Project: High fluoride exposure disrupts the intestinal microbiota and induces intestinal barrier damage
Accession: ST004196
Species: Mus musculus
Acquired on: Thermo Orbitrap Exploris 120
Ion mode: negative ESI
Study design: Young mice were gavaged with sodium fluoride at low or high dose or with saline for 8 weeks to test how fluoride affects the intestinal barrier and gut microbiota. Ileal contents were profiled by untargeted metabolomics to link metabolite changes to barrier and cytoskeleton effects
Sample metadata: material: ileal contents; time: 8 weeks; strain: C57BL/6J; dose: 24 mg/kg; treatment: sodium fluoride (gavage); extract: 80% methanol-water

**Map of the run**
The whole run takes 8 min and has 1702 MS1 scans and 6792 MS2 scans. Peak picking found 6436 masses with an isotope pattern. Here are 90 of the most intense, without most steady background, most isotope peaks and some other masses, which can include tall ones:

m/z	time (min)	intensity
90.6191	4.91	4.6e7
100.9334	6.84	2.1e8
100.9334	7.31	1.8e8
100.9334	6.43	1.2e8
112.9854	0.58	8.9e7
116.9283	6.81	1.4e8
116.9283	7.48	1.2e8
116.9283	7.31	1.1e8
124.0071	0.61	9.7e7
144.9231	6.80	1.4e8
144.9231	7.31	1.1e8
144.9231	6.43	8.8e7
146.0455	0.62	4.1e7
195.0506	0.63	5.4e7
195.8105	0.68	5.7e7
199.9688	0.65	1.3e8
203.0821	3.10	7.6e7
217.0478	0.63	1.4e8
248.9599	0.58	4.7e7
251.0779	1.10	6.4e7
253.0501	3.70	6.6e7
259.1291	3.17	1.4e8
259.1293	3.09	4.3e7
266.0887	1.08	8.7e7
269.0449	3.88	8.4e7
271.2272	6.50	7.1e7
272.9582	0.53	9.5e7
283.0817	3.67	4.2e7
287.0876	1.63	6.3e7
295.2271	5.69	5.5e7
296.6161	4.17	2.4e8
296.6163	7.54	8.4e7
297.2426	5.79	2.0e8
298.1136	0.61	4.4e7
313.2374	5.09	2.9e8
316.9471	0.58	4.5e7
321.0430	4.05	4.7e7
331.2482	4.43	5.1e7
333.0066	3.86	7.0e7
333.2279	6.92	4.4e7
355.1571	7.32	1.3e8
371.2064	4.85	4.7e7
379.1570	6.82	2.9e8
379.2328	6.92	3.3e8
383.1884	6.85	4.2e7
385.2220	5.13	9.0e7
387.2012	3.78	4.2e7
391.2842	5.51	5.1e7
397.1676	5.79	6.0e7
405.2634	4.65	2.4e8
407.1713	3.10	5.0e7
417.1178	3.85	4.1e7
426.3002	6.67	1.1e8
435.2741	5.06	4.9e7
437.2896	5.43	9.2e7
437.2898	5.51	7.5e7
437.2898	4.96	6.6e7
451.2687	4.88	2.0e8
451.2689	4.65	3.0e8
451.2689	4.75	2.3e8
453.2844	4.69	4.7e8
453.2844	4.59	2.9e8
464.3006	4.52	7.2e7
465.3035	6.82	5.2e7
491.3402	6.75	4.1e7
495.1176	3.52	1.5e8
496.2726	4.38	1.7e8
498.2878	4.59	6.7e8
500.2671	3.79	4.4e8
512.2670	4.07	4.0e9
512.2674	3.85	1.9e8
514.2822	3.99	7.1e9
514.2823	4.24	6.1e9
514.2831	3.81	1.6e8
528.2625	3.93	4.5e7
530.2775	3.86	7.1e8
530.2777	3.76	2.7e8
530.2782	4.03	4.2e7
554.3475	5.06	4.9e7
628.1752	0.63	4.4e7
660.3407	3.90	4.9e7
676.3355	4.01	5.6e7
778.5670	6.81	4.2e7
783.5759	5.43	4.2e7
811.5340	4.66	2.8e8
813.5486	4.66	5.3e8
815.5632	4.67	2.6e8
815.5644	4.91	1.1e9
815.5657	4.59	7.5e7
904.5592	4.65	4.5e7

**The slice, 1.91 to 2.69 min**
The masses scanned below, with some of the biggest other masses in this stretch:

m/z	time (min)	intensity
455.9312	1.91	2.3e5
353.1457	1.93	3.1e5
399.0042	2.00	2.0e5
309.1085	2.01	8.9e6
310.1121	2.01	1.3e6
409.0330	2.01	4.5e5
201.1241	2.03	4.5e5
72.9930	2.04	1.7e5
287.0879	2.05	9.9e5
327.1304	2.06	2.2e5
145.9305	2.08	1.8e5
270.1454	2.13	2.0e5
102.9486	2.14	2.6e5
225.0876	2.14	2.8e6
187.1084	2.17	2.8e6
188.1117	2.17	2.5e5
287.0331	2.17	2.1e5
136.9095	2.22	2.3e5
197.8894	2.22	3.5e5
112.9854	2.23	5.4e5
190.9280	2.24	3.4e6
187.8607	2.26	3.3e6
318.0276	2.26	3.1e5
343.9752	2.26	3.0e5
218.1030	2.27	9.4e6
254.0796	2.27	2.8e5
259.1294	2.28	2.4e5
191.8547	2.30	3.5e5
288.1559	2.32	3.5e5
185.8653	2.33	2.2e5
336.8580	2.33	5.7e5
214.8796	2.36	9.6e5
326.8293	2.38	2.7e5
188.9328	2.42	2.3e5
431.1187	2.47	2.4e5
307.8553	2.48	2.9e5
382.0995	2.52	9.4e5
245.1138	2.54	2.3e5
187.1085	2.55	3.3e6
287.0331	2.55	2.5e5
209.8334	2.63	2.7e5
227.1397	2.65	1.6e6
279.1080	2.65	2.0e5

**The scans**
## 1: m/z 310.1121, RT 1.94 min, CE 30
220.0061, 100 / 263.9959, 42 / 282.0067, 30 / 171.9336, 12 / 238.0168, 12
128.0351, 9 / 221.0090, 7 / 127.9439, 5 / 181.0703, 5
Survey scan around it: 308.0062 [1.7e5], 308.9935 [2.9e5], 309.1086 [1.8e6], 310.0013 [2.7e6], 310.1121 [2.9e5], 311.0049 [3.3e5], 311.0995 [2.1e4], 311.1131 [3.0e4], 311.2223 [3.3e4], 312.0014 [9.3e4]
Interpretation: Composition C14H17N2O6-; not identified further. The selected precursor is its M+1 isotope peak. The spectrum may be mixed.

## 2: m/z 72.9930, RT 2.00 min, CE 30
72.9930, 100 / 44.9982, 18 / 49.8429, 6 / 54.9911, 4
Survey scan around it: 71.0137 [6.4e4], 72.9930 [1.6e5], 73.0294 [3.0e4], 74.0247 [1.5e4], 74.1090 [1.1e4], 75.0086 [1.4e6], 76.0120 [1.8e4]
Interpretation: Composition C2HO3-; not identified further. Estimated probability 1.00.
Possible structures for C2H2O3 [M-H]- (probability):
  21% glyoxylate, O=CC(=O)O
  79% none of these
Fragment ions:
  72.9930 precursor
  44.9982 CHO2- loss of CO

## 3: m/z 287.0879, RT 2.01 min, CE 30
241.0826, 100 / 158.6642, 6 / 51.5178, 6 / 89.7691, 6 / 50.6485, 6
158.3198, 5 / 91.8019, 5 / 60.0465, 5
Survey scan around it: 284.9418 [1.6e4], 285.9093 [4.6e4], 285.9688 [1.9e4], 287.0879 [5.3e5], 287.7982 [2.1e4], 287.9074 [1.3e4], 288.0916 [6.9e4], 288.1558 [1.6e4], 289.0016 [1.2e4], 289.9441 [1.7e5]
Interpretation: Composition C11H15N2O7-; not identified further. This scan alone may not settle the call. Estimated probability 0.98.
Fragment ions:
  241.0826 C10H13N2O5- loss of CH2O2

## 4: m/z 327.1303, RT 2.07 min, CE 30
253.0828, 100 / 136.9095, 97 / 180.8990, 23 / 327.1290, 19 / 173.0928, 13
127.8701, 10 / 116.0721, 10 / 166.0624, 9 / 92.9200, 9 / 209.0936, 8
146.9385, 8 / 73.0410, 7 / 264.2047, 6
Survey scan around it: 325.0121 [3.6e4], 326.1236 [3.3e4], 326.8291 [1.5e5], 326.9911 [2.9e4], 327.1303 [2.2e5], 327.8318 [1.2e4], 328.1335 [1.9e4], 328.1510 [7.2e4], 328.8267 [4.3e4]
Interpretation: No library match. Formula: undetermined.

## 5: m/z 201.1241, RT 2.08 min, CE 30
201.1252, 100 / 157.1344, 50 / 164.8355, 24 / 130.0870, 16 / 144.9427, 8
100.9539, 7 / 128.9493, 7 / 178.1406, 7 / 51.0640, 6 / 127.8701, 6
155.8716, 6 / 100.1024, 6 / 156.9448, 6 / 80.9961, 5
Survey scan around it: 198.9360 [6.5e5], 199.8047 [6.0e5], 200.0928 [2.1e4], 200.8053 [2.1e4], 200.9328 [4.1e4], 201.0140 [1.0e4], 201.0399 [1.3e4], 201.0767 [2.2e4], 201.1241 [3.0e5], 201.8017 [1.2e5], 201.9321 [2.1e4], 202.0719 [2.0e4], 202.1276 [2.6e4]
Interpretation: Ion C9H17N2O3-, likely [M-H]- of C9H18N2O3; structure open.

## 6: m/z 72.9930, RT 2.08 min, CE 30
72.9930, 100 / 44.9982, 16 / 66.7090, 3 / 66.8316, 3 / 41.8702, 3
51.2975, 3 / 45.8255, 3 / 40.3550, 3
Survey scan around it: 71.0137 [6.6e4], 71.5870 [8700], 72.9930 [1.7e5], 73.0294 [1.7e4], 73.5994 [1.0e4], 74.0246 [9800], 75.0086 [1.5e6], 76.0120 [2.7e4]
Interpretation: Composition C2HO3-; not identified further. This scan alone may not settle the call.

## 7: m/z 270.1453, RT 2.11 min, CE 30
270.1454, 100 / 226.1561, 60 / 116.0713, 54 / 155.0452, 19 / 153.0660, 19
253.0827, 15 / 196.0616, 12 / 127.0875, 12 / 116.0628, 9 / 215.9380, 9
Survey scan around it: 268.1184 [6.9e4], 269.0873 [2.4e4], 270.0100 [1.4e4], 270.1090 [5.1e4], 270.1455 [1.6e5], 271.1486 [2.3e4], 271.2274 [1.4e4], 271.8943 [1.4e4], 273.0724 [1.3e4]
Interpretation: Likely Pro-Gly-Val, CC(C)C(NC(=O)CNC(=O)C1CCCN1)C(=O)O or a close isomer (C12H21N3O4, [M-H]-). Estimated probability 0.73.
Fragment ions:
  270.1454 precursor
  226.1561 C11H20N3O2- loss of CO2
  196.0616 C9H10NO4- loss of C3H10N2
  155.0452 C6H7N2O3- loss of C6H13NO
  153.0660 C7H9N2O2- loss of C5H11NO2
  127.0875 C6H11N2O- loss of C6H9NO3
  116.0713 C5H10NO2- loss of C7H10N2O2
  116.0628 C9H8-•

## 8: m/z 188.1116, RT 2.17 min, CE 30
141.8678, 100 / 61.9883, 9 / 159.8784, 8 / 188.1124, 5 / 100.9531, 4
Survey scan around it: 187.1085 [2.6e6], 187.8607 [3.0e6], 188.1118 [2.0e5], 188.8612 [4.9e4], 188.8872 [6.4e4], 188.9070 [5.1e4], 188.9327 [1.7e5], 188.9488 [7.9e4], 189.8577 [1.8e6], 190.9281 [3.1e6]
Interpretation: Composition C8H15N2O3-; not identified further. The selected precursor is its M+1 isotope peak. The spectrum may be mixed.

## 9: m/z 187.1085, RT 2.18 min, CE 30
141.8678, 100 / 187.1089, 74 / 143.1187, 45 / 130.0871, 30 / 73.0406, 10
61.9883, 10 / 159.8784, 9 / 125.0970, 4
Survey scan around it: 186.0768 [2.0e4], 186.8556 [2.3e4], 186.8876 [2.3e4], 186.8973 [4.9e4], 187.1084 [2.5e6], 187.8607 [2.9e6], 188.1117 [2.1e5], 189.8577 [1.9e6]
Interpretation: Composition C8H15N2O3-; not identified further. The spectrum may be mixed.

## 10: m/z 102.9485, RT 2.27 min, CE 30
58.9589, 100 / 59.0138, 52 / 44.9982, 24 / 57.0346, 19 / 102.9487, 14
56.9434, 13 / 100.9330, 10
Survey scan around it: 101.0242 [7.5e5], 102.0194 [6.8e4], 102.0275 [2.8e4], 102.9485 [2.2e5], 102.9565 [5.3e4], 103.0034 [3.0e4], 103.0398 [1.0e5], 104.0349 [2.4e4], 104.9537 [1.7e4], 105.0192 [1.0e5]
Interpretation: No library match. Formula: undetermined. Neutral losses: CO2 to 58.9589, CH2O2 to 56.9434.

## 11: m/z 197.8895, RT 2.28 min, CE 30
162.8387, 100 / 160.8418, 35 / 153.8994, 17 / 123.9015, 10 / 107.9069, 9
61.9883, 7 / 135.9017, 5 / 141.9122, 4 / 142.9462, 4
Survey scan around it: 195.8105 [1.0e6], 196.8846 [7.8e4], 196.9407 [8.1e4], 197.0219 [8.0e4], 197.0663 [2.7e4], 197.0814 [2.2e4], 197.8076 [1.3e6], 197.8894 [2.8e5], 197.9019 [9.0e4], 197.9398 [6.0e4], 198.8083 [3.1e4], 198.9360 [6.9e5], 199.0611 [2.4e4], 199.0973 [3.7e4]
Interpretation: Reads as inorganic or metal-containing ion. Estimated probability 0.80. The spectrum may be mixed.

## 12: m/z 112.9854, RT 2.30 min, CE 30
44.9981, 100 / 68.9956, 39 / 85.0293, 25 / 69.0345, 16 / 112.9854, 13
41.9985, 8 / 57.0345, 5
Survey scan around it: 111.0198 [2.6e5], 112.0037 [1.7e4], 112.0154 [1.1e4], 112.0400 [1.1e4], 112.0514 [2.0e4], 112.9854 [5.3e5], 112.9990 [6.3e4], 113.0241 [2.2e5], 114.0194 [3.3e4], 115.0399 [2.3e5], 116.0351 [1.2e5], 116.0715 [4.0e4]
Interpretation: Ion C2F3O2-, likely [M-H]- of C2HF3O2; structure open. Some main peaks are unassigned, so the spectrum may be mixed.

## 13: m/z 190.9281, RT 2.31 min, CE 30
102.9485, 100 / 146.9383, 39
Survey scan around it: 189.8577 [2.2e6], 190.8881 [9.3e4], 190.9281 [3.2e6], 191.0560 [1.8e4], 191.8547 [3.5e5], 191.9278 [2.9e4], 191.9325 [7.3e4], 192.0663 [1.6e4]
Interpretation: Reads as inorganic or metal-containing ion. Estimated probability 0.80.

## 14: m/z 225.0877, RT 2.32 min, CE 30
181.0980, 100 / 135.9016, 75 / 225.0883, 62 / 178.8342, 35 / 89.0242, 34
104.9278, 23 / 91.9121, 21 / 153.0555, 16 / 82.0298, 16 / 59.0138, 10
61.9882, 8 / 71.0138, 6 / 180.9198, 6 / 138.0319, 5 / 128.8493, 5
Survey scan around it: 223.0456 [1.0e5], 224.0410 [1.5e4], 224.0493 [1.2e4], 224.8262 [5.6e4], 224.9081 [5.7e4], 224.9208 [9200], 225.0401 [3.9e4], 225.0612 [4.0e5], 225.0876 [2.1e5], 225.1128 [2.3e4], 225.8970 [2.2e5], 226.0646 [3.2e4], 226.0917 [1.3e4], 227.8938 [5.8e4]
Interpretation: Ion C10H13N2O4-, likely [M-H]- of C10H14N2O4; structure open. Estimated probability 0.86. The spectrum may be mixed.
Possible structures for C10H14N2O4 [M-H]- (probability):
  7% PyroGlu-Pro, O=C1CCC(C(=O)N2CCCC2C(=O)O)N1
  4% O=C(O)C1CCC(=O)N1C(=O)C1CCCN1
  3% Cyclo(Pro-Glu), O=C(O)CCC1NC(=O)C2CCCN2C1=O
  86% none of these
Fragment ions:
  225.0883 precursor
  181.0980 C9H13N2O2- loss of CO2
  153.0555 C8H9O3- loss of C2H4N2O
  89.0242 C3H5O3- loss of C7H8N2O
  82.0298 C4H4NO- loss of C6H9NO3
  71.0138 C3H3O2- loss of C7H10N2O2
  59.0138 C2H3O2- loss of C8H10N2O2

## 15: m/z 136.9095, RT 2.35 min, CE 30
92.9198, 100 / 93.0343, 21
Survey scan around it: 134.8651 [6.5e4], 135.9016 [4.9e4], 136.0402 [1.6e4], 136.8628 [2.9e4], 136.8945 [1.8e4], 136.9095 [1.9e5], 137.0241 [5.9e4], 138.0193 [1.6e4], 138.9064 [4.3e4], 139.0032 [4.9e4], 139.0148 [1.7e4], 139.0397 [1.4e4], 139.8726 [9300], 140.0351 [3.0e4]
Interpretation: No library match. Formula: undetermined. Neutral losses: CO2 to 92.9198.

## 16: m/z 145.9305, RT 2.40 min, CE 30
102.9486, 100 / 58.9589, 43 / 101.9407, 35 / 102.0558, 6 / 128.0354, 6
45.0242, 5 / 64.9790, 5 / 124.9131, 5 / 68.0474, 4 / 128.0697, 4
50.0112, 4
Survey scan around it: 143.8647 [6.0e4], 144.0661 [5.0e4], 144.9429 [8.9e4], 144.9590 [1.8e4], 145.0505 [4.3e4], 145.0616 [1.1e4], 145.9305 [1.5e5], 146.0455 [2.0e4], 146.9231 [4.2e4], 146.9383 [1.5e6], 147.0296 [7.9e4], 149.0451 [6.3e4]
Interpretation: Reads as inorganic or metal-containing ion. Estimated probability 0.80.

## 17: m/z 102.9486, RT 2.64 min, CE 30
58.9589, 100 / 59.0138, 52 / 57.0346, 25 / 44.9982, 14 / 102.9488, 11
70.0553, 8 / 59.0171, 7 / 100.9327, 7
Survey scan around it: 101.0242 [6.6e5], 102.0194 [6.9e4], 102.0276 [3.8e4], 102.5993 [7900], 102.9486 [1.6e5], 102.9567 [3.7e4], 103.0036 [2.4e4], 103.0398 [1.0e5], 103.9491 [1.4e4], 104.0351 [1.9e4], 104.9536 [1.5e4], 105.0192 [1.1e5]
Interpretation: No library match. Formula: undetermined. Neutral losses: CO2 to 58.9589. The spectrum may be mixed.

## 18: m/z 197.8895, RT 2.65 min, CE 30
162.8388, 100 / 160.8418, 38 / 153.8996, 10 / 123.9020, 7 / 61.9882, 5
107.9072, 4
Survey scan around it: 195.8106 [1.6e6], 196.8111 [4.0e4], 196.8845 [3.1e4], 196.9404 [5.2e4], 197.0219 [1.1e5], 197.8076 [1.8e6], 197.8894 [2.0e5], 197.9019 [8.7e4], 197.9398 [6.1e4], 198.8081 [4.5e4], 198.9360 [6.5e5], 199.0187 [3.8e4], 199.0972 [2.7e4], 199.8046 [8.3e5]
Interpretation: Reads as inorganic or metal-containing ion. Estimated probability 0.80. The spectrum may be mixed.

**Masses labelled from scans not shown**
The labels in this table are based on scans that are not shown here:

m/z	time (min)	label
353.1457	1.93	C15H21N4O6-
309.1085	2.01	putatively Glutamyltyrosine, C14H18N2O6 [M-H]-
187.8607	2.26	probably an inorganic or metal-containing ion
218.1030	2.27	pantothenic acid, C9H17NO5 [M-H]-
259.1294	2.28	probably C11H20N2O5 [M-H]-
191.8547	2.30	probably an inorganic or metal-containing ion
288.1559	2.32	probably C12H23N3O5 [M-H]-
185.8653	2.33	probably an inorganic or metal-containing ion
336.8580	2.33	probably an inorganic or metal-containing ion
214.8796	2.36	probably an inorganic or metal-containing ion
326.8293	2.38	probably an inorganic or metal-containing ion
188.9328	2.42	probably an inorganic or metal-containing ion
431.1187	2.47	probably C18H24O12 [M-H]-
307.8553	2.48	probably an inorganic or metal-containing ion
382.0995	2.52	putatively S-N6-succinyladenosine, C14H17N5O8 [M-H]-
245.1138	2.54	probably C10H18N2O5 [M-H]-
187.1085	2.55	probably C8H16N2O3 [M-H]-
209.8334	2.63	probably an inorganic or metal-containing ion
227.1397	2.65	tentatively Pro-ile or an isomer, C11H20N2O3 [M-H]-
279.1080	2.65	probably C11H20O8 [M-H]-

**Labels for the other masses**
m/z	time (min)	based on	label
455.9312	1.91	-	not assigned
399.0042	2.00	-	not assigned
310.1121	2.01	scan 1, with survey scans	probably an isotope peak of 309.1085
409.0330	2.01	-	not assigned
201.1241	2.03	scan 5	probably C9H18N2O3 [M-H]-
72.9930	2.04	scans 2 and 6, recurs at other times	C2HO3- (perhaps background, or a peak's tail)
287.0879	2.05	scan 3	probably C11H15N2O7-
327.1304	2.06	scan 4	not assigned
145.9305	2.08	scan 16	probably an inorganic or metal-containing ion
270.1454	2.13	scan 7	likely Pro-Gly-Val or an isomer, C12H21N3O4 [M-H]-
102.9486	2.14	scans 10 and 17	not assigned
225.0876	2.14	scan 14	probably C10H14N2O4 [M-H]- (the spectrum may be mixed)
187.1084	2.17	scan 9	probably C8H15N2O3- (the spectrum may be mixed)
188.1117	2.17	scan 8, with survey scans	probably an isotope peak of 187.1084
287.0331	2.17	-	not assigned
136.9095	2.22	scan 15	not assigned
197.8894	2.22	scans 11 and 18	probably an inorganic or metal-containing ion
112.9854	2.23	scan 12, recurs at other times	probably C2HF3O2 [M-H]- (the spectrum may be mixed) (perhaps background, or a peak's tail)
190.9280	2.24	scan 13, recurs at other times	probably an inorganic or metal-containing ion (perhaps background, or a peak's tail)
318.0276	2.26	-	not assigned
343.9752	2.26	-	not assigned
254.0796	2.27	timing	probably [M+Cl]- of the molecule that gives 218.1030 (pantothenic acid)
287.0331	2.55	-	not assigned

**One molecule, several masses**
- At 2.27 min, 2 masses probably come from one molecule, pantothenic acid (C9H17NO5): 218.1030 [M-H]- and 254.0796 [M+Cl]-.